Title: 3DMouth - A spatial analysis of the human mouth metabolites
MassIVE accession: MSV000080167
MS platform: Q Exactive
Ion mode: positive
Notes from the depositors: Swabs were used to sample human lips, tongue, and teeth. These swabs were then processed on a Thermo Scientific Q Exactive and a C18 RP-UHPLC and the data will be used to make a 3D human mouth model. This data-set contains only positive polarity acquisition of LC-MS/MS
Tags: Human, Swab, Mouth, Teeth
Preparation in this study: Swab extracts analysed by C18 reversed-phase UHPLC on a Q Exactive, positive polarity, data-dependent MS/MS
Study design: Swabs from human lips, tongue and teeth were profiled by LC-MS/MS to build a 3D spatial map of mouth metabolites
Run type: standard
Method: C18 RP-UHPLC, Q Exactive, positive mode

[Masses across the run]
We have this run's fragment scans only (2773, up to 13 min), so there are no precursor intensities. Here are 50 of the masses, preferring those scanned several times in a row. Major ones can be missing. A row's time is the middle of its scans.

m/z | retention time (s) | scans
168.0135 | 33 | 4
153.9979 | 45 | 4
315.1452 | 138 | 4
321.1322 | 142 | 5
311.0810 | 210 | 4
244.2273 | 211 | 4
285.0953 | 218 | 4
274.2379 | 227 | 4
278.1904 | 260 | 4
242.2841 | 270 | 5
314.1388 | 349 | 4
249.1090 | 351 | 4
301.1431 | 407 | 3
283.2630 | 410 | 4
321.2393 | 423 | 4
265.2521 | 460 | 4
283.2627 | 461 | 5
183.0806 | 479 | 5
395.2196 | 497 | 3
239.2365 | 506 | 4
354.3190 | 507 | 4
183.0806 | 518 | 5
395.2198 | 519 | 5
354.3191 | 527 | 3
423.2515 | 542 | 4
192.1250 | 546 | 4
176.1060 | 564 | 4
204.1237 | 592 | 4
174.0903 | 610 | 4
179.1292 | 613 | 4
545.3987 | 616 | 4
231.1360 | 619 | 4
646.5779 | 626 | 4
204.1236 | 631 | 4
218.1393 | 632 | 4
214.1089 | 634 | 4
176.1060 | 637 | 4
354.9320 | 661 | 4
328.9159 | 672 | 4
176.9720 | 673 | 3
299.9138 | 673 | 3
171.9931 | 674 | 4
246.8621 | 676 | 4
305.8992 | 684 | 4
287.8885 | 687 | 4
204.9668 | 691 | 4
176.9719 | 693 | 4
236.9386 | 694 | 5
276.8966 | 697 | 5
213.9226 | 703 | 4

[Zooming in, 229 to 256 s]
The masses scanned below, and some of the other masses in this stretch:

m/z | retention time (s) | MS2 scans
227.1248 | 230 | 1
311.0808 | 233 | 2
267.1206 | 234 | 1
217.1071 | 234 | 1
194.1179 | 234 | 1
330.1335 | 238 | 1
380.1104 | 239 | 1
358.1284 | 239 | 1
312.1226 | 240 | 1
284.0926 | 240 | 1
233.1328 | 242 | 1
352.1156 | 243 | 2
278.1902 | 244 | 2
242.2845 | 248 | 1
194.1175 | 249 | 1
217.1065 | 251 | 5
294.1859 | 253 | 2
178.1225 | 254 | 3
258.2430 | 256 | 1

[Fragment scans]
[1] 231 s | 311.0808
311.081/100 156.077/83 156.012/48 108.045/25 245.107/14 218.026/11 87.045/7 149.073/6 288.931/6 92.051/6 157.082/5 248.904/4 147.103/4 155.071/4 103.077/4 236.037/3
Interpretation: Putatively Sulfadimethoxine (C12H14N4O4S, [M+H]+): COc1cc(NS(=O)(=O)c2ccc(N)cc2)nc(OC)n1.
Assigned peaks:
- 311.081 = C12H15N4O4S+ (precursor)
- 245.107 = C12H13N4O2+ (loss of H2O2S)
- 156.077 = C6H10N3O2+
- 156.012 = C6H6NO2S+
- 155.071 = C8H11O3+
- 108.045 = C6H6NO+
- 92.051 = C6H6N+

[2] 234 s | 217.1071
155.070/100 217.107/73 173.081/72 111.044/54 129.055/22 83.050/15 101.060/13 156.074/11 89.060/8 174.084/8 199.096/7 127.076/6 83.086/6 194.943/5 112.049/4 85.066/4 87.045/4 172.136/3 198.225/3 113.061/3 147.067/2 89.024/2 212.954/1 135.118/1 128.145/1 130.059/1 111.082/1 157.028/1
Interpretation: Composition C10H17O5+; not identified further.
Assigned peaks:
- 217.107 = C10H17O5+ (precursor)
- 199.096 = C10H15O4+ (loss of H2O)
- 173.081 = C8H13O4+ (loss of C2H4O)
- 155.070 = C8H11O3+ (loss of C2H6O2)
- 129.055 = C6H9O3+ (loss of C4H8O2)
- 127.076 = C7H11O2+ (loss of C3H6O3)
- 111.044 = C6H7O2+
- 101.060 = C5H9O2+
- 89.060 = C4H9O2+
- 85.066 = C5H9O+
- 83.086 = C6H11+
- 83.050 = C5H7O+

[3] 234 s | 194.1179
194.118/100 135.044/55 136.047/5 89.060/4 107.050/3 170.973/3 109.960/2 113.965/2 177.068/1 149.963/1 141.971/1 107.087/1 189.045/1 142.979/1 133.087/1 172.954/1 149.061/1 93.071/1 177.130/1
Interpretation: Composition C11H16NO2+; not identified further.
Assigned peaks:
- 194.118 = C11H16NO2+ (precursor)
- 135.044 = C8H7O2+ (loss of C3H9N)
- 107.050 = C7H7O+ (loss of C4H9NO)

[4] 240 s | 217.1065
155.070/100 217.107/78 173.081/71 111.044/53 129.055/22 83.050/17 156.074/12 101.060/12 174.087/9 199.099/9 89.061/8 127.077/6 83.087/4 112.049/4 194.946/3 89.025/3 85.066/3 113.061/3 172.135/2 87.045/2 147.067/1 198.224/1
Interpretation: Composition C10H17O5+; not identified further.
Assigned peaks:
- 217.107 = C10H17O5+ (precursor)
- 199.099 = C10H15O4+ (loss of H2O)
- 173.081 = C8H13O4+ (loss of C2H4O)
- 155.070 = C8H11O3+ (loss of C2H6O2)
- 129.055 = C6H9O3+ (loss of C4H8O2)
- 127.077 = C7H11O2+ (loss of C3H6O3)
- 111.044 = C6H7O2+
- 101.060 = C5H9O2+
- 89.061 = C4H9O2+
- 83.050 = C5H7O+

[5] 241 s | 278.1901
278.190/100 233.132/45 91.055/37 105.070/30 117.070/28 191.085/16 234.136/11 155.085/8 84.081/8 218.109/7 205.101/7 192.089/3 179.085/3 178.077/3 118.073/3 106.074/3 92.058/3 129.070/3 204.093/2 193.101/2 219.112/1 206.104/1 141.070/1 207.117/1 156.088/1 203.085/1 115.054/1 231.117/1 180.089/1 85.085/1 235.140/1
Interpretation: Putatively Amitriptyline (C20H23N, [M+H]+): CN(C)CCC=C1c2ccccc2CCc2ccccc21.
Assigned peaks:
- 278.190 = C20H24N+ (precursor)
- 233.132 = C18H17+ (loss of C2H7N)
- 207.117 = C16H15+ (loss of C4H9N)
- 205.101 = C16H13+ (loss of C4H11N)
- 193.101 = C15H13+ (loss of C5H11N)
- 191.085 = C15H11+ (loss of C5H13N)
- 179.085 = C14H11+ (loss of C6H13N)
- 155.085 = C12H11+
- 141.070 = C11H9+
- 129.070 = C10H9+
- 117.070 = C9H9+
- 115.054 = C9H7+
- 105.070 = C8H9+
- 91.055 = C7H7+ benzyl/tropylium
- 84.081 = C5H10N+

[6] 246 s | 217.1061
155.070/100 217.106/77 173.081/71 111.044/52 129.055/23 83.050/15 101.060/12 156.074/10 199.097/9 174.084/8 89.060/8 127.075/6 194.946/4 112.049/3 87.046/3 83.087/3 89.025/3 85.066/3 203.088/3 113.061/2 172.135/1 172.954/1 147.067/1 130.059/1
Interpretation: Composition C10H17O5+; not identified further.
Assigned peaks:
- 217.106 = C10H17O5+ (precursor)
- 199.097 = C10H15O4+ (loss of H2O)
- 173.081 = C8H13O4+ (loss of C2H4O)
- 155.070 = C8H11O3+ (loss of C2H6O2)
- 129.055 = C6H9O3+ (loss of C4H8O2)
- 127.075 = C7H11O2+ (loss of C3H6O3)
- 111.044 = C6H7O2+
- 101.060 = C5H9O2+
- 89.060 = C4H9O2+
- 83.050 = C5H7O+

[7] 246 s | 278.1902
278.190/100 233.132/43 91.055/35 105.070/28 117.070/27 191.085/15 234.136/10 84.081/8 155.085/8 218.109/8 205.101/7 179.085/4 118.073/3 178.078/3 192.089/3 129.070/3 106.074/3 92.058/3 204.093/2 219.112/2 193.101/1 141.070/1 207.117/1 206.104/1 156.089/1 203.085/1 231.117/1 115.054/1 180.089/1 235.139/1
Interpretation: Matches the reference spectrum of Amitriptyline. Formula C20H23N, ion [M+H]+, structure CN(C)CCC=C1c2ccccc2CCc2ccccc21. Stereochemistry is not determined.
Assigned peaks:
- 278.190 = C20H24N+ (precursor)
- 233.132 = C18H17+ (loss of C2H7N)
- 207.117 = C16H15+ (loss of C4H9N)
- 205.101 = C16H13+ (loss of C4H11N)
- 193.101 = C15H13+ (loss of C5H11N)
- 191.085 = C15H11+ (loss of C5H13N)
- 179.085 = C14H11+ (loss of C6H13N)
- 155.085 = C12H11+
- 141.070 = C11H9+
- 129.070 = C10H9+
- 117.070 = C9H9+
- 115.054 = C9H7+
- 105.070 = C8H9+
- 91.055 = C7H7+ benzyl/tropylium
- 84.081 = C5H10N+

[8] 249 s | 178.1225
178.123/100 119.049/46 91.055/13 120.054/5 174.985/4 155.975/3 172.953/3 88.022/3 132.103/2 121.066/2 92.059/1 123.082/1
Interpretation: Composition C11H16NO+; not identified further.
Assigned peaks:
- 178.123 = C11H16NO+ (precursor)
- 119.049 = C8H7O+ (loss of C3H9N)
- 91.055 = C7H7+ (loss of C4H9NO)

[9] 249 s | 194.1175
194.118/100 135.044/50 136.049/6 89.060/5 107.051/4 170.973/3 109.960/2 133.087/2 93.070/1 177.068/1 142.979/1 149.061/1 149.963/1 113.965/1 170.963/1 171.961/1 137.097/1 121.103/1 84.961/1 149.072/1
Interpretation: Composition C11H16NO2+; not identified further.
Assigned peaks:
- 194.118 = C11H16NO2+ (precursor)
- 135.044 = C8H7O2+ (loss of C3H9N)
- 107.051 = C7H7O+ (loss of C4H9NO)

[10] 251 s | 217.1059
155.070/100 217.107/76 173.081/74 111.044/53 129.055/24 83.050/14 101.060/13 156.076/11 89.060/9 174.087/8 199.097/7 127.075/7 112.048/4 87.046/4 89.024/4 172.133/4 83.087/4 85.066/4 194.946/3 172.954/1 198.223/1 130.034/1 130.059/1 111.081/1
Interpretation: Composition C10H17O5+; not identified further.
Assigned peaks:
- 217.107 = C10H17O5+ (precursor)
- 199.097 = C10H15O4+ (loss of H2O)
- 173.081 = C8H13O4+ (loss of C2H4O)
- 155.070 = C8H11O3+ (loss of C2H6O2)
- 129.055 = C6H9O3+ (loss of C4H8O2)
- 127.075 = C7H11O2+ (loss of C3H6O3)
- 111.044 = C6H7O2+
- 101.060 = C5H9O2+
- 89.060 = C4H9O2+
- 89.024 = C3H5O3+
- 87.046 = C4H7O2+
- 83.050 = C5H7O+

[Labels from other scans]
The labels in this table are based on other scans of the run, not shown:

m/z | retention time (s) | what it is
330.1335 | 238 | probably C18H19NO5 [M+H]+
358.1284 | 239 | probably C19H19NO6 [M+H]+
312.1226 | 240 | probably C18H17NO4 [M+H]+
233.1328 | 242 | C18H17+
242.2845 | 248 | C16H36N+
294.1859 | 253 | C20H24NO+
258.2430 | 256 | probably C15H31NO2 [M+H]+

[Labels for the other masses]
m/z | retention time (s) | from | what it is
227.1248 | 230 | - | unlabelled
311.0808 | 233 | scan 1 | putatively Sulfadimethoxine, C12H14N4O4S [M+H]+, often an added standard
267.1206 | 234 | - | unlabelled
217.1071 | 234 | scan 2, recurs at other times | C10H17O5+ (perhaps background, or a peak's tail)
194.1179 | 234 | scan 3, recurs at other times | C11H16NO2+ (perhaps background, or a peak's tail)
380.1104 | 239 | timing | probably [M+Na]+ of the molecule that gives 358.1284 (C19H19NO6)
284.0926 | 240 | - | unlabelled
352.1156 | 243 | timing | probably [M+Na]+ of the molecule that gives 330.1335 (C18H19NO5)
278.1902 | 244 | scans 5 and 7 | putatively Amitriptyline, C20H23N [M+H]+
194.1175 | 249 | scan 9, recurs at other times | C11H16NO2+ (perhaps background, or a peak's tail)
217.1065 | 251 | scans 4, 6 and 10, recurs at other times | C10H17O5+ (perhaps background, or a peak's tail)
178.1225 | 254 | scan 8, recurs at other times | C11H16NO+ (perhaps background, or a peak's tail)

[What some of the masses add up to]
- At 238 s, 2 masses probably come from one molecule, C18H19NO5: 330.1335 [M+H]+ and 352.1156 [M+Na]+.
- At 239 s, 2 masses probably come from one molecule, C19H19NO6: 358.1284 [M+H]+ and 380.1104 [M+Na]+.